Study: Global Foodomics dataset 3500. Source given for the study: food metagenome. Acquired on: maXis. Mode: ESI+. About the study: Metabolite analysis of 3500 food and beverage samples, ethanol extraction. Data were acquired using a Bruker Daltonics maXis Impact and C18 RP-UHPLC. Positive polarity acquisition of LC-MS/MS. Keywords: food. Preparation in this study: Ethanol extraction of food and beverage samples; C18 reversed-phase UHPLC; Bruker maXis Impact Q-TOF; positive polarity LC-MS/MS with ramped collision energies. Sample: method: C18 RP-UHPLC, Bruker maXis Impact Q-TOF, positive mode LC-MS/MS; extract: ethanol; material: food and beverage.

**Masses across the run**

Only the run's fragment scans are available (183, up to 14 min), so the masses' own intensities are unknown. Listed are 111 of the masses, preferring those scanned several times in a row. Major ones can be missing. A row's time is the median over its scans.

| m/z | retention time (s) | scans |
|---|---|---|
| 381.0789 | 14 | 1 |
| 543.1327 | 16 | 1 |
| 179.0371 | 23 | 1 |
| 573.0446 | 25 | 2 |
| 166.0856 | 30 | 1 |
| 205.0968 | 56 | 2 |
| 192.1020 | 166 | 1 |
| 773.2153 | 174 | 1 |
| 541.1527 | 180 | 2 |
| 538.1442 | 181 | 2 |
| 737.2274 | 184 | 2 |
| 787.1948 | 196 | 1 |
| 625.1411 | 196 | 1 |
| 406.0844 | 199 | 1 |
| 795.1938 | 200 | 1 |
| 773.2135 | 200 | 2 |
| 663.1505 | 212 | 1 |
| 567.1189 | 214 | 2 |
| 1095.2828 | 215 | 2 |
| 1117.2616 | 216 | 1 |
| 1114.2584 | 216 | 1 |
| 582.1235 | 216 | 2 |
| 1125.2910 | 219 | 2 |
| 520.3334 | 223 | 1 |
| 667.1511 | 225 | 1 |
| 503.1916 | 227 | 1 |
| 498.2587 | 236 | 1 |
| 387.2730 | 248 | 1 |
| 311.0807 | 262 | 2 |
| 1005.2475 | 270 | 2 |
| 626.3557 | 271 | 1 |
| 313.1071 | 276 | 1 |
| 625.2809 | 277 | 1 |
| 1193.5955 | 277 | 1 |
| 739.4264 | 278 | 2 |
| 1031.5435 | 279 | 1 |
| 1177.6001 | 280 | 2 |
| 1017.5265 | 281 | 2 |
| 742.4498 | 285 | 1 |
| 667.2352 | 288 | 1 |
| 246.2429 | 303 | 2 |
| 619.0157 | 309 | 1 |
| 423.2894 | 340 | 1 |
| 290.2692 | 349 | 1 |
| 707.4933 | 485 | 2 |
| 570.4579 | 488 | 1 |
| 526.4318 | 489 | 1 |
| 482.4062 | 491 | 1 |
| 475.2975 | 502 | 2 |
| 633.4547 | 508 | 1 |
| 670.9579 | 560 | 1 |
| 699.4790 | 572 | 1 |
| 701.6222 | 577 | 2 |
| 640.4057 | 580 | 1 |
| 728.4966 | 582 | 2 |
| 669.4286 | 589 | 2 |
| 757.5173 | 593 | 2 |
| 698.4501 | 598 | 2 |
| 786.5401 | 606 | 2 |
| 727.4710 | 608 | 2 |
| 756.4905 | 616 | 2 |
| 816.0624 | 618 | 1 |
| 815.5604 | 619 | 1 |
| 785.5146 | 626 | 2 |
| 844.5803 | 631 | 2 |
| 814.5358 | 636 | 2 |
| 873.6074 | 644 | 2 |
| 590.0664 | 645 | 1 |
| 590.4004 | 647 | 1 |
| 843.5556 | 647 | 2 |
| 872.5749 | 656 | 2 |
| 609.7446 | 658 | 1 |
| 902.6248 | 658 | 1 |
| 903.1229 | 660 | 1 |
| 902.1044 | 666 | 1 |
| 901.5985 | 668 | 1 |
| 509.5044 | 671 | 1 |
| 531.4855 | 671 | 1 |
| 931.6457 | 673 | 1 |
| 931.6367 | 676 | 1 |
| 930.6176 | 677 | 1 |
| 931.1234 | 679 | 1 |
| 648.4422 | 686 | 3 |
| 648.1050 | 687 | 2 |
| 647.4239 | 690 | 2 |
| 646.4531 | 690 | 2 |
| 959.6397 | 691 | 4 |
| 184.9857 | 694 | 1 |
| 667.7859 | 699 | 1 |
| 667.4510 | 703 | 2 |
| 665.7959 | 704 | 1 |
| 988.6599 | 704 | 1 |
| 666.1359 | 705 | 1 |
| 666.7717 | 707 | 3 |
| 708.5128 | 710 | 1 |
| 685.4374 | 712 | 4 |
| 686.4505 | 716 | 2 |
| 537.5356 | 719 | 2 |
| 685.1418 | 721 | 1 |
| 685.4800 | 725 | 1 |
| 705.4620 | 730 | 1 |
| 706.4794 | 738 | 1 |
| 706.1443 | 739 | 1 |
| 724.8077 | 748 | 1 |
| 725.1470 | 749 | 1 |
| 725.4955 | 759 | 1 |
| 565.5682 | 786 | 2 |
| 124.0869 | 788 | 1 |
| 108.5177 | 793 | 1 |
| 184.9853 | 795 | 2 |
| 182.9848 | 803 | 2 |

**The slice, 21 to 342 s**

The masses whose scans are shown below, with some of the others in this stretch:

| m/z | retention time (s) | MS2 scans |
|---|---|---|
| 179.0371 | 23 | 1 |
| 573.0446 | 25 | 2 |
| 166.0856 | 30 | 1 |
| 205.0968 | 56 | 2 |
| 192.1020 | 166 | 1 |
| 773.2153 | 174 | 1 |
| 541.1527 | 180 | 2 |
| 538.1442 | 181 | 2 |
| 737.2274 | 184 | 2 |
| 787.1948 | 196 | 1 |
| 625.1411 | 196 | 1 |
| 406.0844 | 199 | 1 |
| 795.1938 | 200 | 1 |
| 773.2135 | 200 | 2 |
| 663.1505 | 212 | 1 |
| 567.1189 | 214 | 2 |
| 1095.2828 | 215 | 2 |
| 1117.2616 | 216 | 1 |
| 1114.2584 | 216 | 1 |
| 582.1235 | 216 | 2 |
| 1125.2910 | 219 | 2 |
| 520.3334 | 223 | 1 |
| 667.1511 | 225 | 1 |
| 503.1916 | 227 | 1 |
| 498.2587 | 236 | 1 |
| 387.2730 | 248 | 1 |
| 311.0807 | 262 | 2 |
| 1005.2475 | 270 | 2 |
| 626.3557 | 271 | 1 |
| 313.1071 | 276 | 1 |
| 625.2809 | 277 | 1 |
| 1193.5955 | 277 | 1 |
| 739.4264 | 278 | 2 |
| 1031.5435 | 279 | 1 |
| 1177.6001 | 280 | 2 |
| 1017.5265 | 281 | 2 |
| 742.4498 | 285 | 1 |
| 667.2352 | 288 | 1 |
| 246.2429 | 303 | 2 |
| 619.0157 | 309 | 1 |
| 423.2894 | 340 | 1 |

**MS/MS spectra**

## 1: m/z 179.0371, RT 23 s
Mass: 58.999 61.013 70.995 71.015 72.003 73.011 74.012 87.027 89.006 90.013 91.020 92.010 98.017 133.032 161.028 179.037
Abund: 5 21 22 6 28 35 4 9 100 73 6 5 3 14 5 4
Ion C6H11O4S+, likely [M+H]+ of C6H10O4S; structure open. Estimated probability 0.94.
Assigned peaks:
70.995 = C3H3S+ loss of C3H8O4
73.011 = C3H5S+ loss of C3H6O4
87.027 = C4H7S+ loss of C2H4O4
89.006 = C3H5OS+ loss of C3H6O3
133.032 = C5H9O2S+ loss of CH2O2
179.037 = C6H11O4S+ precursor
Possible structures for C6H10O4S [M+H]+ (probability):
CC=C[S+]([O-])CC(O)C(=O)O (in silico), p=0.17
not listed, p=0.83

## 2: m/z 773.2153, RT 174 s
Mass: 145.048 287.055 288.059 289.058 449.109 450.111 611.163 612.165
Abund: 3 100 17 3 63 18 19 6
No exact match. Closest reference: Cyanidin-3-O-sambubioside-5-O-glucoside, OCC1OC(Oc2cc(O)cc3[o+]c(-c4ccc(O)c(O)c4)c(OC4OC(CO)C(O)C(O)C4OC4OCC(O)C(O)C4O)cc23)C(O)C(O)C1O ([M]+ 743.2029), shifted by +30.0106 (+CH2O). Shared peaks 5, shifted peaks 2. Ion formula C33H41O21+. The link is tentative.
Assigned peaks:
287.055 = C15H11O6+
449.109 = C21H21O11+

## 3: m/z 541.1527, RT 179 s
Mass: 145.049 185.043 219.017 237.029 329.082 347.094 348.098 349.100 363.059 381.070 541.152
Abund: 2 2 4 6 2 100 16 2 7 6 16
Ion C22H30NaO14+, likely [M+Na]+ of C22H30O14; structure open. Estimated probability 0.96.
Assigned peaks:
347.094 = C12H20NaO10+ loss of C10H10O4
541.152 = C22H30NaO14+ precursor

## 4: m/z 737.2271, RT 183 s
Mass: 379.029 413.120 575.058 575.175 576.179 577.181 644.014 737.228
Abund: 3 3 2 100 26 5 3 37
Ion C32H42NaO18+, likely [M+Na]+ of C32H42O18; structure open. Estimated probability 0.81.

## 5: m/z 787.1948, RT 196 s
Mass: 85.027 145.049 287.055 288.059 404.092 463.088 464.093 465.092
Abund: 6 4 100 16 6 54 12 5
Ion C33H39O22+, likely [M+H]+ of C33H38O22; structure open. Estimated probability 0.98.
Assigned peaks:
85.027 = C4H5O2+
287.055 = C15H11O6+
463.088 = C21H19O12+
Possible structures for C33H38O22 [M+H]+ (probability):
Kaempferol 3-sophoroside 7-glucuronide, O=C(O)C1OC(Oc2cc(O)c3c(=O)c(OC4OC(CO)C(O)C(O)C4OC4OC(CO)C(O)C(O)C4O)c(-c4ccc(O)cc4)oc3c2)C(O)C(O)C1O, p=0.22
not listed, p=0.78

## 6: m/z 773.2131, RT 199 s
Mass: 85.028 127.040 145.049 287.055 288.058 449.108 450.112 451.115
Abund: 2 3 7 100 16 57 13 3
The ion is C33H41O21+. Estimated probability 1.00.
Assigned peaks:
145.049 = C6H9O4+
287.055 = C15H11O6+
449.108 = C21H21O11+

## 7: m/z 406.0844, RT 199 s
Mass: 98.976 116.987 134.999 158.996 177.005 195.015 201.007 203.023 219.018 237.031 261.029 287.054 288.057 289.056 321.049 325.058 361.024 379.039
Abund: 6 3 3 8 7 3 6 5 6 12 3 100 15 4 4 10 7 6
Level 4: C19H15F3N3O2S+.
Assigned peaks:
237.031 = C8H8F3N2OS+ loss of C11H7NO
287.054 = C16H12FO2S+ loss of C3H3F2N3
325.058 = C18H8F3N2O+
361.024 = C17H8F3N2O2S+ loss of C2H7N

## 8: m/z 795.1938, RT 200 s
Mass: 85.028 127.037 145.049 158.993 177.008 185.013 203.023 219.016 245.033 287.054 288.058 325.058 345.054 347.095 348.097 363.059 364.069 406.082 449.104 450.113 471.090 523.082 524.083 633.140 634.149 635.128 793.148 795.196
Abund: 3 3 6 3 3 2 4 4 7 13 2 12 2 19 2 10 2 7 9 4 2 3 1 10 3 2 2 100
Ion C33H40NaO21+, likely [M+Na]+ of C33H40O21; structure open. Estimated probability 0.93.
Assigned peaks:
85.028 = C4H5O2+
127.037 = C4H8NaO3+
145.049 = C6H9O4+
158.993 = C5H3O6+
287.054 = C15H11O6+
471.090 = C21H20NaO11+
523.082 = C24H20NaO12+
633.140 = C27H30NaO16+ loss of C6H10O5
795.196 = C33H40NaO21+ precursor

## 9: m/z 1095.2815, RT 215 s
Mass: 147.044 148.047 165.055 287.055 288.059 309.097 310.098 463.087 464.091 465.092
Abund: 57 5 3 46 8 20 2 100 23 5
The ion is C48H55O29+. Estimated probability 0.97. Class: Flavonoids.
Assigned peaks:
147.044 = C9H7O2+
287.055 = C15H11O6+
309.097 = C15H17O7+
463.087 = C21H19O12+

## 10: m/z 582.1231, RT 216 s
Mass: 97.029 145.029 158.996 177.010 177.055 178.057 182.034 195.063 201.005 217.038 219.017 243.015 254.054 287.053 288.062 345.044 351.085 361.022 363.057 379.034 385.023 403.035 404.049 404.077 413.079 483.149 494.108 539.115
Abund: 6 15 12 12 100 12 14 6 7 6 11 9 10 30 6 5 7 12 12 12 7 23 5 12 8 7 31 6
Fragments with one fitting formula: 97.029 C5H5O2+. Tentative formulas, best first: C18H31N3NaO13P2+, score 0.16. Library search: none.

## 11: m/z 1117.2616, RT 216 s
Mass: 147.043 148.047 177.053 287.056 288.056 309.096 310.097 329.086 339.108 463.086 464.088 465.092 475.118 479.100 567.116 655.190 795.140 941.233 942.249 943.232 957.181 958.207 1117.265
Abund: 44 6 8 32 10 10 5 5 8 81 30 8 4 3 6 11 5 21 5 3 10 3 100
Ion C48H54NaO29+, likely [M+Na]+ of C48H54O29; structure open. This ion alone may not settle the call. Estimated probability 0.89.
Assigned peaks:
147.043 = C9H7O2+
177.053 = C8H10NaO3+
287.056 = C15H11O6+
309.096 = C15H17O7+
339.108 = C16H19O8+
957.181 = C39H41O28+ loss of C9H13NaO
1117.265 = C48H54NaO29+ precursor

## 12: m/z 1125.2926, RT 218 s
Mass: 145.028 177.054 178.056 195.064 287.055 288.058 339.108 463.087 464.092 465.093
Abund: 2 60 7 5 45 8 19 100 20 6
The ion is C49H57O30+. Estimated probability 0.94.
Assigned peaks:
177.054 = C10H9O3+
195.064 = C10H11O4+
287.055 = C15H11O6+
339.108 = C16H19O8+
463.087 = C21H19O12+

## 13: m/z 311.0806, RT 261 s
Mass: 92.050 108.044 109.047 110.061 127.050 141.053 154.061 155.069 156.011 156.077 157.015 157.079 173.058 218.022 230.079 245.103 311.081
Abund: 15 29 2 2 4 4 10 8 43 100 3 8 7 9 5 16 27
Likely Sulfadimethoxine, COc1cc(NS(=O)(=O)c2ccc(N)cc2)nc(OC)n1 (C12H14N4O4S, [M+H]+). Estimated probability 0.79.
Assigned peaks:
92.050 = C6H6N+ from *c1ccc(N)cc1
108.044 = C6H6NO+
154.061 = C6H8N3O2+ from *Nc1cc(OC)nc(OC)n1
156.011 = C6H6NO2S+ from *S(=O)(=O)c1ccc(N)cc1
156.077 = C6H10N3O2+ from *Nc1cc(OC)nc(OC)n1
218.022 = C6H8N3O4S+ from *S(=O)(=O)Nc1cc(OC)nc(OC)n1
245.103 = C12H13N4O2+ loss of H2O2S
311.081 = C12H15N4O4S+ precursor
Possible structures for C12H14N4O4S [M+H]+ (probability):
Sulfadimethoxine, COc1cc(NS(=O)(=O)c2ccc(N)cc2)nc(OC)n1, p=0.79
sulphamoprine, COc1cc(OC)nc(NS(=O)(=O)c2ccc(N)cc2)n1, p=0.09
Sulfadoxine, COc1ncnc(NS(=O)(=O)c2ccc(N)cc2)c1OC, p=0.05
not listed, p=0.07

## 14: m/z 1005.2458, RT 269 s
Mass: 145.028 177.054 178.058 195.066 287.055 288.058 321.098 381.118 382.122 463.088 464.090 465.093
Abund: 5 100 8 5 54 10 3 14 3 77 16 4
The ion is C45H49O26+. Estimated probability 0.92.
Assigned peaks:
145.028 = C9H5O2+
177.054 = C10H9O3+
195.066 = C10H11O4+
287.055 = C15H11O6+
381.118 = C18H21O9+
463.088 = C21H19O12+

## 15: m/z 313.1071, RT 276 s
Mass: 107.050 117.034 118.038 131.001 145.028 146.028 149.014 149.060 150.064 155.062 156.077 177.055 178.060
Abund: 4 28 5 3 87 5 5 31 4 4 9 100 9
Ion C18H17O5+, likely [M+H]+ of C18H16O5; structure open. Estimated probability 0.85.
Assigned peaks:
117.034 = C8H5O+ loss of C10H12O4
145.028 = C9H5O2+ loss of C9H12O3
149.060 = C9H9O2+ loss of C9H8O3
177.055 = C10H9O3+ loss of C8H8O2
Possible structures (probability):
phenacyl 3-(4-hydroxy-3-methoxyphenyl)prop-2-enoate, COc1cc(C=CC(=O)OCC(=O)c2ccccc2)ccc1O as [M+H]+, p=0.17
2-Feruloyl-1-(4-Hydroxyphenyl)-1,2-ethanediol, COc1cc(C=CC(=O)OCC(O)c2ccc(O)cc2)ccc1O as [M+H-H2O]+, p=0.09
not listed, p=0.74

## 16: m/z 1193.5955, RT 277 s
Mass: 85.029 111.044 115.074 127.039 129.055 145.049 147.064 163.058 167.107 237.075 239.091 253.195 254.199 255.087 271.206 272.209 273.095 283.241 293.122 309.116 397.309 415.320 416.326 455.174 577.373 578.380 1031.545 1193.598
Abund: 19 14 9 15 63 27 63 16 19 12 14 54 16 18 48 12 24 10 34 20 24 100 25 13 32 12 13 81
Tentatively CC(CCC1(O)OC2CC3C4CC=C5CC(OC6OC(CO)C(OC7OC(CO)C(OC8OC(C)C(O)C(O)C8O)C(O)C7O)C(O)C6OC6OC(C)C(O)C(O)C6O)CCC5(C)C4CCC3(C)C2C1C)COC1OC(CO)C(O)C(O)C1O or a related isomer (C57H94O27, [M+H-H2O]+). Estimated probability 0.52.
Assigned peaks:
111.044 = C6H7O2+
127.039 = C6H7O3+
129.055 = C6H9O3+
145.049 = C6H9O4+
147.064 = C6H11O4+
167.107 = C10H15O2+
237.075 = C12H13O5+
239.091 = C12H15O5+
253.195 = C19H25+
255.087 = C12H15O6+
271.206 = C19H27O+
273.095 = C12H17O7+
283.241 = C21H31+
293.122 = C12H21O8+
309.116 = C12H21O9+
397.309 = C27H41O2+
415.320 = C27H43O3+
455.174 = C18H31O13+
1193.598 = C57H93O26+ precursor

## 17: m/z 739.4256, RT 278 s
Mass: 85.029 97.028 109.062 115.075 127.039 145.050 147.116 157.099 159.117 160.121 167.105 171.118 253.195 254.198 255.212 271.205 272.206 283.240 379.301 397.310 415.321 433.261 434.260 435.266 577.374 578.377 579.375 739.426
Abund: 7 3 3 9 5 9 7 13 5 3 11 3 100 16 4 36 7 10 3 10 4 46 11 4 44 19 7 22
Tentatively CC(CCC1(O)OC2CC3C4CC=C5CC(OC6OC(CO)C(O)C(O)C6O)CCC5(C)C4CCC3(C)C2C1C)COC1OC(CO)C(O)C(O)C1O or a related isomer (C39H64O14, [M+H-H2O]+). Estimated probability 0.51.
Assigned peaks:
85.029 = C4H5O2+
115.075 = C6H11O2+
127.039 = C6H7O3+
147.116 = C11H15+
159.117 = C12H15+
253.195 = C19H25+
271.205 = C19H27O+
283.240 = C21H31+
397.310 = C27H41O2+
415.321 = C27H43O3+
577.374 = C33H53O8+ loss of C6H10O5
579.375 = C29H55O11+ loss of C10H8O2
739.426 = C39H63O13+ precursor
Possible structures (probability):
CC(CCC1(O)OC2CC3C4CC=C5CC(OC6OC(CO)C(O)C(O)C6O)CCC5(C)C4CCC3(C)C2C1C)COC1OC(CO)C(O)C(O)C1O as [M+H-H2O]+, p=0.13
Funkioside C, CC1CCC2(OC1)OC1CC3C4CC=C5CC(OC6OC(CO)C(OC7OC(CO)C(O)C(O)C7O)C(O)C6O)CCC5(C)C4CCC3(C)C1C2C as [M+H]+, p=0.13
Melongoside F, CC1CCC2(OC1)OC1CC3C4CC=C5CC(OC6OC(CO)C(O)C(O)C6OC6OC(CO)C(O)C(O)C6O)CCC5(C)C4CCC3(C)C1C2C as [M+H]+, p=0.07
CC1CCC2(OC1)OC1CC3C4CC=C5CC(OC6OC(CO)C(O)C(OC7OC(CO)C(O)C(O)C7O)C6O)CCC5(C)C4CCC3(C)C1C2C as [M+H]+, p=0.04
not listed, p=0.63

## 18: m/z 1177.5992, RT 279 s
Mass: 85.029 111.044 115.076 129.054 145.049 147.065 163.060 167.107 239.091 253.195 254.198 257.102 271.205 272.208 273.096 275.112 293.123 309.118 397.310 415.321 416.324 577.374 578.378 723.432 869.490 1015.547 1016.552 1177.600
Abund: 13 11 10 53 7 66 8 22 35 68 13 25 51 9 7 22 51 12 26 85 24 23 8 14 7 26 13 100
The ion is C57H93O25+. Estimated probability 0.99. Class: Steroids and steroid derivatives.
Assigned peaks:
85.029 = C4H5O2+
111.044 = C6H7O2+
115.076 = C6H11O2+
129.054 = C6H9O3+
145.049 = C6H9O4+
147.065 = C6H11O4+
163.060 = C6H11O5+
167.107 = C10H15O2+
239.091 = C12H15O5+
253.195 = C19H25+
257.102 = C12H17O6+
271.205 = C19H27O+
273.096 = C12H17O7+
275.112 = C12H19O7+
293.123 = C12H21O8+
309.118 = C12H21O9+
397.310 = C27H41O2+
415.321 = C27H43O3+
1015.547 = C51H83O20+ loss of C6H10O5
1177.600 = C57H93O25+ precursor

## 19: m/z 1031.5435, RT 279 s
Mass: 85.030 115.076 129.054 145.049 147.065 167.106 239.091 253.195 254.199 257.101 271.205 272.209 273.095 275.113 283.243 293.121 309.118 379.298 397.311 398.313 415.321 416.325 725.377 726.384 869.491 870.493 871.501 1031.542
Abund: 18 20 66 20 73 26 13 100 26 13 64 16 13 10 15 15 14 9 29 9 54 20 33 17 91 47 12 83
The ion is C51H83O21+. Estimated probability 1.00. Class: Steroids and steroid derivatives.
Assigned peaks:
115.076 = C6H11O2+
129.054 = C6H9O3+
145.049 = C6H9O4+
147.065 = C6H11O4+
167.106 = C10H15O2+
239.091 = C12H15O5+
253.195 = C19H25+
257.101 = C12H17O6+
271.205 = C19H27O+
273.095 = C12H17O7+
275.113 = C12H19O7+
283.243 = C21H31+
309.118 = C12H21O9+
379.298 = C27H39O+
397.311 = C27H41O2+
415.321 = C27H43O3+
869.491 = C45H73O16+ loss of C6H10O5
870.493 = C45H74O16+•
871.501 = C45H75O16+ loss of C6H8O5
1031.542 = C51H83O21+ precursor

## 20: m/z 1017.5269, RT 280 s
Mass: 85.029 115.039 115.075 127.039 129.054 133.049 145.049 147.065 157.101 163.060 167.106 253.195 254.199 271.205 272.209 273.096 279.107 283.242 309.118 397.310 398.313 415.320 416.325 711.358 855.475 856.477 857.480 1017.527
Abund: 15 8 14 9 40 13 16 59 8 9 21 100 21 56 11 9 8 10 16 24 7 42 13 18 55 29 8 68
Tentatively coreajaponins A, CC(CCC1(O)OC2CC3C4CC=C5CC(OC6OC(CO)C(OC7OCC(O)C(O)C7O)C(O)C6OC6OC(C)C(O)C(O)C6O)CCC5(C)C4CCC3(C)C2C1C)COC1OC(CO)C(O)C(O)C1O or a related isomer (C50H82O22, [M+H-H2O]+). Estimated probability 0.52. Class: Steroids and steroid derivatives.
Assigned peaks:
85.029 = C4H5O2+
115.039 = C5H7O3+
115.075 = C6H11O2+
127.039 = C6H7O3+
129.054 = C6H9O3+
133.049 = C5H9O4+
145.049 = C6H9O4+
147.065 = C6H11O4+
157.101 = C12H13+
163.060 = C6H11O5+
167.106 = C10H15O2+
253.195 = C19H25+
271.205 = C19H27O+
273.096 = C12H17O7+
279.107 = C11H19O8+
283.242 = C21H31+
309.118 = C12H21O9+
397.310 = C27H41O2+
415.320 = C27H43O3+
711.358 = C36H55O14+
855.475 = C44H71O16+ loss of C6H10O5
856.477 = C44H72O16+•
1017.527 = C50H81O21+ precursor

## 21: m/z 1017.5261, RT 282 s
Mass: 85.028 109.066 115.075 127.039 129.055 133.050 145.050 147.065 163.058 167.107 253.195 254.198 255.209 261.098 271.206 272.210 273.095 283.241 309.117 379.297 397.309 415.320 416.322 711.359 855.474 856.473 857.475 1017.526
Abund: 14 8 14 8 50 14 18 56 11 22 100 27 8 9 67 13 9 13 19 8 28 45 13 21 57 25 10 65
Tentatively coreajaponins A, CC(CCC1(O)OC2CC3C4CC=C5CC(OC6OC(CO)C(OC7OCC(O)C(O)C7O)C(O)C6OC6OC(C)C(O)C(O)C6O)CCC5(C)C4CCC3(C)C2C1C)COC1OC(CO)C(O)C(O)C1O or a related isomer (C50H82O22, [M+H-H2O]+). Estimated probability 0.52. Class: Steroids and steroid derivatives.
Assigned peaks:
85.028 = C4H5O2+
115.075 = C6H11O2+
127.039 = C6H7O3+
129.055 = C6H9O3+
133.050 = C5H9O4+
145.050 = C6H9O4+
147.065 = C6H11O4+
167.107 = C10H15O2+
253.195 = C19H25+
255.209 = C19H27+
261.098 = C11H17O7+
271.206 = C19H27O+
273.095 = C12H17O7+
283.241 = C21H31+
309.117 = C12H21O9+
379.297 = C27H39O+
397.309 = C27H41O2+
415.320 = C27H43O3+
855.474 = C44H71O16+ loss of C6H10O5
1017.526 = C50H81O21+ precursor

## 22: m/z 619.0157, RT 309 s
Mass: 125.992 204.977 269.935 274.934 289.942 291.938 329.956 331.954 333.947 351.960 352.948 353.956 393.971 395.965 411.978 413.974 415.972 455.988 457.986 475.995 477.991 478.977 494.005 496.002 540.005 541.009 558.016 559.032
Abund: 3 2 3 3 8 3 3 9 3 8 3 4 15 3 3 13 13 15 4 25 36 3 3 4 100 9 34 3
Likely inorganic or metal-containing ion. Estimated probability 0.80.

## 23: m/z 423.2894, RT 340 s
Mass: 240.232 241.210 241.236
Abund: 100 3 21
Tentatively CCCCCCCCCCCC(=O)NCCC[N+](C)(C)CC(O)CS(=O)(=O)[O-] or a related isomer (C20H42N2O5S, [M+H]+). Estimated probability 0.66.
Assigned peaks:
240.232 = C15H30NO+ loss of C5H13NO4S

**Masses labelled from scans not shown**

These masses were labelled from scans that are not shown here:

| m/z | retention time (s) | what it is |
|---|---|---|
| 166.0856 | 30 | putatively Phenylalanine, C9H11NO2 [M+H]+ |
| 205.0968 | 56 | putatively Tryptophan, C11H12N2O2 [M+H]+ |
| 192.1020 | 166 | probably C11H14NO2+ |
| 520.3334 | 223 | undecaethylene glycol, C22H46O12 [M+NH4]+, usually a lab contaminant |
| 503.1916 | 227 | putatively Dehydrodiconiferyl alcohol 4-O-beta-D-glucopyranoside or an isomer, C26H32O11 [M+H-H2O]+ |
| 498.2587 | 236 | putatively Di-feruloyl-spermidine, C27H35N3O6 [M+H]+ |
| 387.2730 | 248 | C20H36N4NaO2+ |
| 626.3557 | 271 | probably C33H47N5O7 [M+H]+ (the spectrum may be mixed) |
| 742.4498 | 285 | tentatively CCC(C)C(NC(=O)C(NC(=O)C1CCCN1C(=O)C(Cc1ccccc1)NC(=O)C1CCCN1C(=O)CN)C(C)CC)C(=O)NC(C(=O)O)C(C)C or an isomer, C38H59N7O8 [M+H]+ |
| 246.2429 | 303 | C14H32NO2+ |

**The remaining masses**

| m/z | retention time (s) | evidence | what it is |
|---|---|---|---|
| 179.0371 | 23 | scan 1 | probably C6H10O4S [M+H]+ |
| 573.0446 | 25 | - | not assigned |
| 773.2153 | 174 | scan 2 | C33H41O21+ |
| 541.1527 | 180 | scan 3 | probably C22H30O14 [M+Na]+ |
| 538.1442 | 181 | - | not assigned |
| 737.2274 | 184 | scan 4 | probably C32H42O18 [M+Na]+ |
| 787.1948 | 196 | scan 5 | probably C33H38O22 [M+H]+ |
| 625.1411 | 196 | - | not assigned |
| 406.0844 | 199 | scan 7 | C19H15F3N3O2S+ |
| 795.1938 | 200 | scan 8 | probably C33H40O21 [M+Na]+ |
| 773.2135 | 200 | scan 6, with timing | probably [M+H]+ of the molecule that gives 795.1938 (C33H40O21) |
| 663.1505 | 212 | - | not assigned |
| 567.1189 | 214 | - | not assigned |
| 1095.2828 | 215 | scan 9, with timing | probably [M+H]+ of the molecule that gives 1117.2616 (C48H54O29) |
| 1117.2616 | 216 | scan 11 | probably C48H54O29 [M+Na]+ |
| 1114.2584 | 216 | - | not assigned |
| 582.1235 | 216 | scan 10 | not assigned |
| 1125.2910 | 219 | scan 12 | C49H57O30+ |
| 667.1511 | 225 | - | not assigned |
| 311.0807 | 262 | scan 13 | likely Sulfadimethoxine, C12H14N4O4S [M+H]+, often an added standard |
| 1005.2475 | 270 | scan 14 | C45H49O26+ |
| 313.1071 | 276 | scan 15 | probably C18H16O5 [M+H]+ |
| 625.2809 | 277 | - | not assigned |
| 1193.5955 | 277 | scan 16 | tentatively CC(CCC1(O)OC2CC3C4CC=C5CC(OC6OC(CO)C(OC7OC(CO)C(OC8OC(C)C(O)C(O)C8O)C(O)C7O)C(O)C6OC6OC(C)C(O)C(O)C6O)CCC5(C)C4CCC3(C)C2C1C)COC1OC(CO)C(O)C(O)C1O or an isomer, C57H94O27 [M+H-H2O]+ |
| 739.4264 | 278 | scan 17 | tentatively CC(CCC1(O)OC2CC3C4CC=C5CC(OC6OC(CO)C(O)C(O)C6O)CCC5(C)C4CCC3(C)C2C1C)COC1OC(CO)C(O)C(O)C1O or an isomer, C39H64O14 [M+H-H2O]+ |
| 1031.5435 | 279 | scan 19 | C51H83O21+ |
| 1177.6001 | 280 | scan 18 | C57H93O25+ |
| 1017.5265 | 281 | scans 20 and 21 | tentatively coreajaponins A or an isomer, C50H82O22 [M+H-H2O]+ |
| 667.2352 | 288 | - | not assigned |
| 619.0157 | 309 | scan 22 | probably an inorganic or metal-containing ion |
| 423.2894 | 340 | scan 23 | tentatively CCCCCCCCCCCC(=O)NCCC[N+](C)(C)CC(O)CS(=O)(=O)[O-] or an isomer, C20H42N2O5S [M+H]+, usually a lab contaminant |

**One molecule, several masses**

- At 200 s, 2 masses probably come from one molecule, C33H40O21: 795.1938 [M+Na]+ and 773.2135 [M+H]+.
- At 216 s, 2 masses probably come from one molecule, C48H54O29: 1117.2616 [M+Na]+ and 1095.2828 [M+H]+.